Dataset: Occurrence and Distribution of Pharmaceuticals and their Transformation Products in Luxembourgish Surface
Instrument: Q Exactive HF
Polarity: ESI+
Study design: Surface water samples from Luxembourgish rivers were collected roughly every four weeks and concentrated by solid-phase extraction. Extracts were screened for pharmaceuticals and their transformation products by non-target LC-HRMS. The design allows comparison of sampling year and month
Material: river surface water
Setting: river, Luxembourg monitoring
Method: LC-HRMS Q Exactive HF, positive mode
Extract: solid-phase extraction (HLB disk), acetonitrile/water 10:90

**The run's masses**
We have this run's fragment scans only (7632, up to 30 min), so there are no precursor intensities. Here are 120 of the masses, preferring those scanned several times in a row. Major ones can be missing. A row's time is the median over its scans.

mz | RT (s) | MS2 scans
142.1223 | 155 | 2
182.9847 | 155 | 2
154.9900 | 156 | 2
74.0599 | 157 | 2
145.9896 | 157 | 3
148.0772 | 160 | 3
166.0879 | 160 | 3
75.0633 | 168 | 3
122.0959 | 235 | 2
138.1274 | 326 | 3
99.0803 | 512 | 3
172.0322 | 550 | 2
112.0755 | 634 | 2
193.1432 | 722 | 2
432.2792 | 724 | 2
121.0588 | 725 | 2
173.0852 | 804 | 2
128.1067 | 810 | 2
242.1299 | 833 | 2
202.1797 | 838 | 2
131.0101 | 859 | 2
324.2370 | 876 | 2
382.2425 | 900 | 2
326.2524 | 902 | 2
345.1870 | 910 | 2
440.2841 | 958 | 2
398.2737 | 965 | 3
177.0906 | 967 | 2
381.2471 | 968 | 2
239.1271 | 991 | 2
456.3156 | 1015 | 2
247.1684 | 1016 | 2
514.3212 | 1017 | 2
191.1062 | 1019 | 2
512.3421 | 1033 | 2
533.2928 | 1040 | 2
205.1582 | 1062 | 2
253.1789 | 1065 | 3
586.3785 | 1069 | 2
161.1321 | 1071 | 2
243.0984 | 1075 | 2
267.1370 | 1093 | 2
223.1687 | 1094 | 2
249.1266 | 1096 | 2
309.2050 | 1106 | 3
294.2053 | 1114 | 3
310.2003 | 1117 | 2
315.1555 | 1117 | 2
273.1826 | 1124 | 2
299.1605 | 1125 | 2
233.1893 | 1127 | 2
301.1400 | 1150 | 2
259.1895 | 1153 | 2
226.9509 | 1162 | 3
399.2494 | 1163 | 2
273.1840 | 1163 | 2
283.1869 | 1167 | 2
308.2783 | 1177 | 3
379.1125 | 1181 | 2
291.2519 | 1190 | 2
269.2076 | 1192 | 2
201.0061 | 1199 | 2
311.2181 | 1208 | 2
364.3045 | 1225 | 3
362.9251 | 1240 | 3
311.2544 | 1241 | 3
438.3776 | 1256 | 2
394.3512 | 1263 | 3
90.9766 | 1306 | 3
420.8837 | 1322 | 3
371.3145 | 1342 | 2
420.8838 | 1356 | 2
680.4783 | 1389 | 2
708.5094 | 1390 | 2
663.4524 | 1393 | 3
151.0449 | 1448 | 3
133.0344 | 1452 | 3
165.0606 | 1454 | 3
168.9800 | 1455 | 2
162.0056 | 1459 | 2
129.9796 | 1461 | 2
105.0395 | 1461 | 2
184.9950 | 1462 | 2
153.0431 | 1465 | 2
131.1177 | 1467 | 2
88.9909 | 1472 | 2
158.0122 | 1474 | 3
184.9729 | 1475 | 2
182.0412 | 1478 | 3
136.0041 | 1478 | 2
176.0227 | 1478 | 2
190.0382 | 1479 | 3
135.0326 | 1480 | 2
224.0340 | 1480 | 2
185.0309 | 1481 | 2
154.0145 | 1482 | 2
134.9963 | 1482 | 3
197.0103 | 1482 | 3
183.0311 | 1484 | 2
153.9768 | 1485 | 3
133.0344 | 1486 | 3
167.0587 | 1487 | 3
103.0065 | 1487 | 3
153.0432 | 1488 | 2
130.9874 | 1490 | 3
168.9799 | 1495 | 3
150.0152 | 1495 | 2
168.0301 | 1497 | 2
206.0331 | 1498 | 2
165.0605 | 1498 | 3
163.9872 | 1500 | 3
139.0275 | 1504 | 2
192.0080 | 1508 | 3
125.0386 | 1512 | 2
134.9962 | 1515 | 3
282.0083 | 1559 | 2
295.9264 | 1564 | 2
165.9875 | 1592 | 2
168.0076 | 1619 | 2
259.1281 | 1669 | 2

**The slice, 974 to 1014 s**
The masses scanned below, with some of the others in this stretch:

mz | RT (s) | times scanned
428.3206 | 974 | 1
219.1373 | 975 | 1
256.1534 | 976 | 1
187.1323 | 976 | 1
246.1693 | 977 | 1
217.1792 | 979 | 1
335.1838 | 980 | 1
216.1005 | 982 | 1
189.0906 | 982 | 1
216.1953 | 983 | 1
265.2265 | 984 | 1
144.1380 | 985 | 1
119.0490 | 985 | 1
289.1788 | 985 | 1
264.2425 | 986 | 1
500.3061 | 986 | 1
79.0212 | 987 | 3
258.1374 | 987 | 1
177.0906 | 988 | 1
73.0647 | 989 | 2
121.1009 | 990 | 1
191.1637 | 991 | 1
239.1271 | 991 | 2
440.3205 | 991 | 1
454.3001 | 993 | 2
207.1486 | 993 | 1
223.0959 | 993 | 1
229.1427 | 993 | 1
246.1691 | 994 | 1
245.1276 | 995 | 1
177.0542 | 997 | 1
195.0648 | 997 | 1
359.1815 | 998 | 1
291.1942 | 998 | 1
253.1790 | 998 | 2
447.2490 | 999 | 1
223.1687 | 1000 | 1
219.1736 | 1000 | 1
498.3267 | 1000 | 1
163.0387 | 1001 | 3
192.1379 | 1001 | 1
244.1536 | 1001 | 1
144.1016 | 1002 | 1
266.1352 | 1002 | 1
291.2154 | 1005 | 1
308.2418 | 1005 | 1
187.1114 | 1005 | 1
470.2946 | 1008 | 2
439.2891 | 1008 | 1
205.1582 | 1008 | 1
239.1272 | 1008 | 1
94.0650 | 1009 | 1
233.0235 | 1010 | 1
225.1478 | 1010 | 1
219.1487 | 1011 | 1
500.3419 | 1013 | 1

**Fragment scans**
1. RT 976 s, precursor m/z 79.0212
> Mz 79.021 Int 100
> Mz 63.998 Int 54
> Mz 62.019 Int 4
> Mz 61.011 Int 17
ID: [M+H]+ of C2H6OS: Dimethyl sulfoxide, C[S+](C)[O-].
Ranked candidates for C2H6OS [M+H]+: Dimethyl sulfoxide, C[S+](C)[O-] 90%; not listed 10%
Annotated peaks: 79.021: C2H7OS+ precursor; 61.011: C2H5S+ (loss of H2O)

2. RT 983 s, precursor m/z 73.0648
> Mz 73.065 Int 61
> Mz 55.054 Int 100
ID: C4H9O+; most likely C4H8O as [M+H]+. No structure assigned.
Ranked candidates for C4H8O [M+H]+: Butanone, CCC(C)=O 47%; 2-methylpropanal, CC(C)C=O 11%; not listed 42%
Annotated peaks: 73.065: C4H9O+ precursor; 55.054: C4H7+ (loss of H2O)

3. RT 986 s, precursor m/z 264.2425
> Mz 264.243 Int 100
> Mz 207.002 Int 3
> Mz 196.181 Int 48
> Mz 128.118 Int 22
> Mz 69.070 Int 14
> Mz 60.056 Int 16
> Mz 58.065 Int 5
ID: C16H30N3+; most likely C16H29N3 as [M+H]+. No structure assigned.
Ranked candidates for C16H29N3 [M+H]+: 1,2,3-tris(3-methylbut-2-enyl)guanidine, CC(C)=CCN=C(NCC=C(C)C)NCC=C(C)C 15%; CC(C)=CCNC(=N)N(CC=C(C)C)CC=C(C)C (in silico) 4%; not listed 81%
Annotated peaks: 264.243: C16H30N3+ precursor; 196.181: C11H22N3+ (loss of C5H8); 128.118: C6H14N3+; 69.070: C5H9+; 58.065: C3H8N+

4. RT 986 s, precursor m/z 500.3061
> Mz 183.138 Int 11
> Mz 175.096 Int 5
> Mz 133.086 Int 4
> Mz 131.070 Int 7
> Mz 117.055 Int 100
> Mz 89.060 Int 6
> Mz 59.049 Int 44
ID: C22H46NO11+; most likely C22H42O11 as [M+NH4]+. No structure assigned.
Annotated peaks: 183.138: C11H19O2+; 175.096: C8H15O4+; 133.086: C6H13O3+; 131.070: C6H11O3+; 117.055: C5H9O3+; 89.060: C4H9O2+; 59.049: C3H7O+

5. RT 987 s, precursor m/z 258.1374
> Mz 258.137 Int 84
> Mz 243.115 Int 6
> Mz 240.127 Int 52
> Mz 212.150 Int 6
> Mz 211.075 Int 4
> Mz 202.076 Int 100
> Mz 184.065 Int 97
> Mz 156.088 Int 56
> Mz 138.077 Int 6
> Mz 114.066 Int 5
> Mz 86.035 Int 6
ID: Terbutrynesulfoxide, C10H19N5OS, [M+H]+, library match (level 2). SMILES CCNc1nc(NC(C)(C)C)nc(S(C)=O)n1 Regioisomers cannot be ruled out by MS2.
Annotated peaks: 258.137: C10H20N5OS+ precursor; 240.127: C10H18N5S+ (loss of H2O); 212.150: C9H18N5O+ (loss of CH2S); 202.076: C6H12N5OS+ from *Nc1nc(NCC)nc(S(C)=O)n1; 184.065: C6H10N5S+ (loss of C4H10O); 156.088: C5H10N5O+; 138.077: C5H8N5+; 114.066: C4H8N3O+

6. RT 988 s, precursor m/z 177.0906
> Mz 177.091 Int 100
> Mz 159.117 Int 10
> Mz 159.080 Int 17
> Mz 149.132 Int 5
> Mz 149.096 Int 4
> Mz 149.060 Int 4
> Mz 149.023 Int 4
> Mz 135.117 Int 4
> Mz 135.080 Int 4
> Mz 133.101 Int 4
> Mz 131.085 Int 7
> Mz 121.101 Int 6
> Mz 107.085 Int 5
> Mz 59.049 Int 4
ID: The ion is C11H13O2+. A better scan would help confirm this.
Ranked candidates for C11H12O2 [M+H]+: Cinnamyl acetate, CC(=O)OCC=Cc1ccccc1 14%; not listed 86%
Annotated peaks: 177.091: C11H13O2+ precursor; 159.080: C11H11O+ (loss of H2O); 149.096: C10H13O+ (loss of CO); 149.060: C9H9O2+ (loss of C2H4); 135.080: C9H11O+ (loss of C2H2O); 133.101: C10H13+ (loss of CO2); 131.085: C10H11+ (loss of CH2O2); 121.101: C9H13+ (loss of C2O2); 107.085: C8H11+ (loss of C3H2O2); 59.049: C3H7O+

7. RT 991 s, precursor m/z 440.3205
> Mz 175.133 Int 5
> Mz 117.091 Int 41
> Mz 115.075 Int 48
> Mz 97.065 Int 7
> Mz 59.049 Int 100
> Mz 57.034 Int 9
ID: C21H46NO8+; most likely C21H42O8 as [M+NH4]+. No structure assigned.
Ranked candidates for C21H42O8 [M+NH4]+: CC(O)COC(C)COC(C)COC(C)COC(C)COC(C)COCC1CO1 (in silico) 10%; CC(=O)COC(C)COC(C)COC(C)COC(C)COC(C)COC(C)CO (in silico) 3%; not listed 87%
Annotated peaks: 175.133: C9H19O3+; 117.091: C6H13O2+; 115.075: C6H11O2+; 97.065: C6H9O+; 59.049: C3H7O+; 57.034: C3H5O+

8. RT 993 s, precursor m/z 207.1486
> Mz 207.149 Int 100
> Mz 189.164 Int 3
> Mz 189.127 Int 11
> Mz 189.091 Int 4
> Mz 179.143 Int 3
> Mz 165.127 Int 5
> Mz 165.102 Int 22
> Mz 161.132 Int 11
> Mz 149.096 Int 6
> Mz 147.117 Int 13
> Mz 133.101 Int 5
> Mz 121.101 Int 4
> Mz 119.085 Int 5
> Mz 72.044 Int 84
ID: [M+H]+ of C12H18N2O; best candidate, uncertain: Isoproturon, CC(C)c1ccc(NC(=O)N(C)C)cc1.
Ranked candidates for C12H18N2O [M+H]+: Isoproturon, CC(C)c1ccc(NC(=O)N(C)C)cc1 65%; not listed 35%
Annotated peaks: 207.149: C12H19N2O+ precursor; 165.127: C11H17O+ (loss of CH2N2); 165.102: C9H13N2O+ (loss of C3H6); 149.096: C10H13O+ (loss of C2H6N2); 147.117: C11H15+ (loss of CH4N2O); 133.101: C10H13+ (loss of C2H6N2O); 121.101: C9H13+ (loss of C3H6N2O); 119.085: C9H11+ (loss of C3H8N2O); 72.044: C3H6NO+

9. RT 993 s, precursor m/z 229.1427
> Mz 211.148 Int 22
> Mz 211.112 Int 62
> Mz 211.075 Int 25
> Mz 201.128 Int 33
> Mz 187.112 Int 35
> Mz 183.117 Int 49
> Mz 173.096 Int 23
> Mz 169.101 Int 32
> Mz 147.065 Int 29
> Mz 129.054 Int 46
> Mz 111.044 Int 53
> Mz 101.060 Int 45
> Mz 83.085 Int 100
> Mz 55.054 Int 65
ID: Ion formula probably C12H21O4+.

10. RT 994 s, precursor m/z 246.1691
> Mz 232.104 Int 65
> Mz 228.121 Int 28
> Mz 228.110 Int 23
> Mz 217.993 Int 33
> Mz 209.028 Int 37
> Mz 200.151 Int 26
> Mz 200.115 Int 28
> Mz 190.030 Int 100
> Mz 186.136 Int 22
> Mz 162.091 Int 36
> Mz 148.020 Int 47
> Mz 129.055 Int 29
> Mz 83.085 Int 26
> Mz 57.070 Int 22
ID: Fragments with one fitting formula: 83.085 C6H11+, 57.070 C4H9+.

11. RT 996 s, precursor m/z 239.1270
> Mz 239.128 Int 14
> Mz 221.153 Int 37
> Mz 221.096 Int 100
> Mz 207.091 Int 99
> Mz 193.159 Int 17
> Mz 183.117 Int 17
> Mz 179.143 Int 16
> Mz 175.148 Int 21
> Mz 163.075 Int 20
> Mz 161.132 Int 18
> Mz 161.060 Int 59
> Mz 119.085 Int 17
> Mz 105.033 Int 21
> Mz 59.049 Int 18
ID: The ion is C13H19O4+. A better scan would help confirm this.

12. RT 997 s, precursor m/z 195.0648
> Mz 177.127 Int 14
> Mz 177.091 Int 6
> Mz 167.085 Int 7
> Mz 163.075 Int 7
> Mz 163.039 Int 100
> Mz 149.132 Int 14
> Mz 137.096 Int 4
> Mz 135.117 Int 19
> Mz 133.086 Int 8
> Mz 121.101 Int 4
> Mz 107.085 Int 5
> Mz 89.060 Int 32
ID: C10H11O4+; most likely C10H10O4 as [M+H]+. No structure assigned.
Annotated peaks: 163.039: C9H7O3+ (loss of CH4O); 107.085: C8H11+ (loss of C2O4)

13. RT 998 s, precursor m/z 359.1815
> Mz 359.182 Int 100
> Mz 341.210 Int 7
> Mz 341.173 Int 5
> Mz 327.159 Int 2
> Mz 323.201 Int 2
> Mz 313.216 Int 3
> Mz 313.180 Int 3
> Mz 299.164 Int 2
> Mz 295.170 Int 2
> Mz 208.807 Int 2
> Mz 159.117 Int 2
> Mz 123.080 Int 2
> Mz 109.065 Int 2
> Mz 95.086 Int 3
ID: Ion formula probably C19H28NaO5+. A better scan would help confirm this.
Annotated peaks: 359.182: C19H28NaO5+ precursor; 341.173: C19H26NaO4+ (loss of H2O); 299.164: C19H23O3+; 159.117: C12H15+; 123.080: C8H11O+; 109.065: C7H9O+; 95.086: C7H11+

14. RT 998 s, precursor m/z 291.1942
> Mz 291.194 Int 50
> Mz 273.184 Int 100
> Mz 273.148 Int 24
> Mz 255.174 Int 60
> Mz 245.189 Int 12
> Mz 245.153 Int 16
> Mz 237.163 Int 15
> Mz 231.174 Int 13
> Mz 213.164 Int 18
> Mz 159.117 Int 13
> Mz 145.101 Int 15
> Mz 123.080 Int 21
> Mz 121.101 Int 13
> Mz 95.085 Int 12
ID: C18H27O3+; most likely C18H26O3 as [M+H]+. No structure assigned.
Annotated peaks: 291.194: C18H27O3+ precursor; 273.184: C18H25O2+ (loss of H2O); 255.174: C18H23O+ (loss of 2 H2O); 245.189: C17H25O+ (loss of CH2O2); 245.153: C16H21O2+ (loss of C2H6O); 237.163: C18H21+ (loss of 3 H2O); 231.174: C16H23O+ (loss of C2H4O2); 213.164: C16H21+ (loss of C2H6O3); 159.117: C12H15+; 145.101: C11H13+; 123.080: C8H11O+; 121.101: C9H13+; 95.085: C7H11+

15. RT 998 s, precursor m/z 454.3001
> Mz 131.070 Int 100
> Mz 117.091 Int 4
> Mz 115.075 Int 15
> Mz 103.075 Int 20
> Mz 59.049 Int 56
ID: Ion formula probably C21H44NO9+.
Annotated peaks: 131.070: C6H11O3+; 117.091: C6H13O2+; 115.075: C6H11O2+; 103.075: C5H11O2+; 59.049: C3H7O+

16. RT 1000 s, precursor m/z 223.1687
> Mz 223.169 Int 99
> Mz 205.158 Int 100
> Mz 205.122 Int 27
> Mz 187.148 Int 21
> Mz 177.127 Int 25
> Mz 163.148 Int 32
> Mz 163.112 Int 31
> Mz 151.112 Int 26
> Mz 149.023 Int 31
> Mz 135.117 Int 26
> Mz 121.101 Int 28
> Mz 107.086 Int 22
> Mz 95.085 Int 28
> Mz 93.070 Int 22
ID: The ion is C14H23O2+.
Annotated peaks: 223.169: C14H23O2+ precursor; 205.158: C14H21O+ (loss of H2O); 187.148: C14H19+ (loss of 2 H2O); 177.127: C12H17O+ (loss of C2H6O); 163.148: C12H19+ (loss of C2H4O2); 163.112: C11H15O+ (loss of C3H8O); 151.112: C10H15O+ (loss of C4H8O); 135.117: C10H15+ (loss of C4H8O2); 121.101: C9H13+; 107.086: C8H11+; 95.085: C7H11+; 93.070: C7H9+

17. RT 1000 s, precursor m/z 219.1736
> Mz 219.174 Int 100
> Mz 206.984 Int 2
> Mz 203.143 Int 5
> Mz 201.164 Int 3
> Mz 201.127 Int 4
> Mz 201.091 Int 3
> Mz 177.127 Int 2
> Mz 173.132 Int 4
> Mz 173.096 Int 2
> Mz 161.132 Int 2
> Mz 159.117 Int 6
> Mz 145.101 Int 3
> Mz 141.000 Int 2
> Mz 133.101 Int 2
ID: The ion is C15H23O+.
Annotated peaks: 219.174: C15H23O+ precursor; 203.143: C14H19O+ (loss of CH4); 201.164: C15H21+ (loss of H2O); 177.127: C12H17O+ (loss of C3H6); 173.132: C13H17+ (loss of C2H6O); 161.132: C12H17+ (loss of C3H6O); 159.117: C12H15+ (loss of C3H8O); 145.101: C11H13+ (loss of C4H10O); 133.101: C10H13+ (loss of C5H10O)

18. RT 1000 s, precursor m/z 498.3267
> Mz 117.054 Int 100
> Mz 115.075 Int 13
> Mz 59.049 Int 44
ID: Ion formula probably C23H48NO10+.
Annotated peaks: 117.054: C5H9O3+; 115.075: C6H11O2+; 59.049: C3H7O+

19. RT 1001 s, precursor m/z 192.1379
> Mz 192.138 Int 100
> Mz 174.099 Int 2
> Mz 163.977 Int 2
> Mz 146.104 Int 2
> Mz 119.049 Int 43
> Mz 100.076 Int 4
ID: The ion is C12H18NO+.
Annotated peaks: 192.138: C12H18NO+ precursor; 119.049: C8H7O+ (loss of C4H11N); 100.076: C5H10NO+ (loss of C7H8)

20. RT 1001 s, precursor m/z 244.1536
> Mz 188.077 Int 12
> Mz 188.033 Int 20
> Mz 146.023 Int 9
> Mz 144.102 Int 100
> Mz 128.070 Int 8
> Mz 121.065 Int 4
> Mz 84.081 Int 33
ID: The ion is C12H22NO4+.
Annotated peaks: 144.102: C7H14NO2+; 128.070: C6H10NO2+; 121.065: C8H9O+; 84.081: C5H10N+

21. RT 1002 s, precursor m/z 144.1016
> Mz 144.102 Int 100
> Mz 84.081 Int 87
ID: The ion is C7H14NO2+.
Annotated peaks: 144.102: C7H14NO2+ precursor; 84.081: C5H10N+ (loss of C2H4O2)

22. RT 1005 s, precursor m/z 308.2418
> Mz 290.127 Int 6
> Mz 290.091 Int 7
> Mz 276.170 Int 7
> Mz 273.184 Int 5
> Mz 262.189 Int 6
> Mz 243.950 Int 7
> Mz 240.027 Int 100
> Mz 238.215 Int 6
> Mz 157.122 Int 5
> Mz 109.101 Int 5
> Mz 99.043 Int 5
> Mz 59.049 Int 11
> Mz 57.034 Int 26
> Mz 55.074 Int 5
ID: Fragments with one fitting formula: 109.101 C8H13+, 59.049 C3H7O+, 57.034 C3H5O+.

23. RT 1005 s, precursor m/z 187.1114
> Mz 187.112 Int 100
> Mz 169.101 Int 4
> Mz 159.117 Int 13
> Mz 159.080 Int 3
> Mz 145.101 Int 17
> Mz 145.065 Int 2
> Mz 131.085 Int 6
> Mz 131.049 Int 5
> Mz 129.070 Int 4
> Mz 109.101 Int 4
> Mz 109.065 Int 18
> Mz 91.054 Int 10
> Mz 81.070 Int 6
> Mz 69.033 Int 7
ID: The ion is C13H15O+.
Annotated peaks: 187.112: C13H15O+ precursor; 169.101: C13H13+ (loss of H2O); 159.117: C12H15+ (loss of CO); 159.080: C11H11O+ (loss of C2H4); 145.101: C11H13+ (loss of C2H2O); 145.065: C10H9O+ (loss of C3H6); 131.085: C10H11+ (loss of C3H4O); 131.049: C9H7O+ (loss of C4H8); 129.070: C10H9+ (loss of C3H6O); 109.065: C7H9O+ (loss of C6H6); 91.054: C7H7+ (loss of C6H8O); 81.070: C6H9+; 69.033: C4H5O+

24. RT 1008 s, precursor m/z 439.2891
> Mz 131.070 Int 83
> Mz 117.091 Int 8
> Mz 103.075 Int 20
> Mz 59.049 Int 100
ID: C21H43O9+; most likely C21H42O9 as [M+H]+. No structure assigned. Likely class: Organooxygen compounds.
Ranked candidates for C21H42O9 [M+H]+: CC(O)COC(C)COC(C)COC(C)COC(C)COC(C)COC(C)C(=O)O (in silico) 17%; CC(O)COC(C)COC(C)COC(C)COC(C)COC(C)COCCC(=O)O 8%; not listed 75%
Annotated peaks: 131.070: C6H11O3+; 117.091: C6H13O2+; 103.075: C5H11O2+; 59.049: C3H7O+

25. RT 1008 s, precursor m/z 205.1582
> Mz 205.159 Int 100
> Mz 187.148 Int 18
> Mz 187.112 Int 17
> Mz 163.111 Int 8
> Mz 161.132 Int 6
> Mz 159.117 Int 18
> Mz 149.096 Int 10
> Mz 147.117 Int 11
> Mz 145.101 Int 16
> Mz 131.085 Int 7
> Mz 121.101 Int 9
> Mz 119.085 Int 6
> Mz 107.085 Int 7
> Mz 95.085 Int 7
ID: The ion is C14H21O+.
Annotated peaks: 205.159: C14H21O+ precursor; 187.148: C14H19+ (loss of H2O); 163.111: C11H15O+ (loss of C3H6); 161.132: C12H17+ (loss of C2H4O); 159.117: C12H15+ (loss of C2H6O); 149.096: C10H13O+ (loss of C4H8); 147.117: C11H15+ (loss of C3H6O); 145.101: C11H13+ (loss of C3H8O); 131.085: C10H11+ (loss of C4H10O); 121.101: C9H13+ (loss of C5H8O); 119.085: C9H11+ (loss of C5H10O); 107.085: C8H11+ (loss of C6H10O); 95.085: C7H11+

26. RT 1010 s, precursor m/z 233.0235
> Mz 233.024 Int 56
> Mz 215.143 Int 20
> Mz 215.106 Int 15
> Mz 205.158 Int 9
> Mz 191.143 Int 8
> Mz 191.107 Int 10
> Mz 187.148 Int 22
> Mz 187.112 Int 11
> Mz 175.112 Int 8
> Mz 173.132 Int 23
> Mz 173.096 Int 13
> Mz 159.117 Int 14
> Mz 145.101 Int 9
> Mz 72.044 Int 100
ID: [M+H]+ of C9H10Cl2N2O; best candidate, uncertain: Diuron, CN(C)C(=O)Nc1ccc(Cl)c(Cl)c1.

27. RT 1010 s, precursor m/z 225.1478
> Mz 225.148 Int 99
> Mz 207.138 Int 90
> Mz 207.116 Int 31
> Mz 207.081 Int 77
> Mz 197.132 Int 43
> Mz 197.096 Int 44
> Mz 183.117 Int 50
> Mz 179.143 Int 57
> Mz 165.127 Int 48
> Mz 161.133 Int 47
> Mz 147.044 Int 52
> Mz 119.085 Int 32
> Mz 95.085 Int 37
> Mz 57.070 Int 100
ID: The ion is C13H21O3+.
Ranked candidates for C13H20O3 [M+H]+: Methyl jasmonate, CCC=CCC1C(=O)CCC1CC(=O)OC 10%; Cadopherone D, CCC(C)C1=C2C(=O)OCC2C(C)C(C)O1 7%; not listed 83%
Annotated peaks: 225.148: C13H21O3+ precursor; 207.138: C13H19O2+ (loss of H2O); 179.143: C12H19O+ (loss of CH2O2); 165.127: C11H17O+ (loss of C2H4O2); 161.133: C12H17+ (loss of CH2O2 + H2O); 119.085: C9H11+; 95.085: C7H11+; 57.070: C4H9+

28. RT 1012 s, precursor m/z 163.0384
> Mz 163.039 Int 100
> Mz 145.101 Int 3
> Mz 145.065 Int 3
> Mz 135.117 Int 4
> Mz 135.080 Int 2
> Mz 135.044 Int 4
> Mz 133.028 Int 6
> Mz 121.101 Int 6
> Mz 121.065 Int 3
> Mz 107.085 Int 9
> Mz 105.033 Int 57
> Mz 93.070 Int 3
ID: The ion is C9H7O3+.
Annotated peaks: 163.039: C9H7O3+ precursor; 135.044: C8H7O2+ (loss of CO); 133.028: C8H5O2+ (loss of CH2O); 105.033: C7H5O+ (loss of C2H2O2)

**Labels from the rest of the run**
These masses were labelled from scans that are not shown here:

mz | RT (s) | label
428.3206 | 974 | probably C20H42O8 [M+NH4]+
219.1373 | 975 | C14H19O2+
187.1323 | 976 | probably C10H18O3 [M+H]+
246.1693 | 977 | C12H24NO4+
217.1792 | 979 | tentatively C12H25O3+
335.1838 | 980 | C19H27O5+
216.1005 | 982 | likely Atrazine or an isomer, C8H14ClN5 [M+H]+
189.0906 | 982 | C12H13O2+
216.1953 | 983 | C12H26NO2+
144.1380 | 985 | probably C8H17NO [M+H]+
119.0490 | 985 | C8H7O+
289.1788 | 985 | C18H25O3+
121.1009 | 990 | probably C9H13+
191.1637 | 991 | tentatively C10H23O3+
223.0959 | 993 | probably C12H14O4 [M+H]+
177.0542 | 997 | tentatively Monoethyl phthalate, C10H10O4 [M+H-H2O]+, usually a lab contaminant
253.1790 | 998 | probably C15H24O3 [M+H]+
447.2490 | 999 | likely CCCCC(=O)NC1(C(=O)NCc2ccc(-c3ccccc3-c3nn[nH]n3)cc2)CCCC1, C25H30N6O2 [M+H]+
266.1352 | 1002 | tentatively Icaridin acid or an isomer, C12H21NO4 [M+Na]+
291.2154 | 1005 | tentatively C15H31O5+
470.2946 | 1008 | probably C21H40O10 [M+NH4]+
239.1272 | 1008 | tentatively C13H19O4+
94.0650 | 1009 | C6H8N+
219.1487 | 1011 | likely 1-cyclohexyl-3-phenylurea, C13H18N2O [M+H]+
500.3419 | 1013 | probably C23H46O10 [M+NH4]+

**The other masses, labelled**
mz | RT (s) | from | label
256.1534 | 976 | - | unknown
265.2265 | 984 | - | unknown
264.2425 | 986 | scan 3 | probably C16H29N3 [M+H]+
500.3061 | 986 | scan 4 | probably C22H42O11 [M+NH4]+
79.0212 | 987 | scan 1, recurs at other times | Dimethyl sulfoxide, C2H6OS [M+H]+, usually a lab contaminant (perhaps background, or a peak's tail)
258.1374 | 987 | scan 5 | putatively Terbutrynesulfoxide, C10H19N5OS [M+H]+
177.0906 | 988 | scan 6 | probably C11H13O2+
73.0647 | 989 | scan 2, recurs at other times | probably C4H8O [M+H]+ (perhaps background, or a peak's tail)
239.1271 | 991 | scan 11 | probably C13H19O4+
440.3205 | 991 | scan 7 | probably C21H42O8 [M+NH4]+
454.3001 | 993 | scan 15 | tentatively C21H44NO9+
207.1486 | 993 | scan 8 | tentatively Isoproturon, C12H18N2O [M+H]+
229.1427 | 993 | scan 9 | tentatively C12H21O4+
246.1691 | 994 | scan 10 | unknown
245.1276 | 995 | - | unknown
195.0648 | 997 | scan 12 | probably C10H10O4 [M+H]+
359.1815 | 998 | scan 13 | tentatively C19H28NaO5+
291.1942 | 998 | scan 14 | probably C18H26O3 [M+H]+
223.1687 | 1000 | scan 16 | C14H23O2+
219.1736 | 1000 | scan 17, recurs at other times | C15H23O+ (perhaps background, or a peak's tail)
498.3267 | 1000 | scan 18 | tentatively C23H48NO10+
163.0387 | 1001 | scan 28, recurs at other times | C9H7O3+ (perhaps background, or a peak's tail)
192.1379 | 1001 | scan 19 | C12H18NO+
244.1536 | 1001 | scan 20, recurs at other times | C12H22NO4+ (perhaps background, or a peak's tail)
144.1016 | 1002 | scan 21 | C7H14NO2+
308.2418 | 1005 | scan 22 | unknown
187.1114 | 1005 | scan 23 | C13H15O+
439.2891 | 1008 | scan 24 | probably C21H42O9 [M+H]+
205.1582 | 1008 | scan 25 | C14H21O+
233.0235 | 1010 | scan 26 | tentatively Diuron, C9H10Cl2N2O [M+H]+
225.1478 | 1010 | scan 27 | C13H21O3+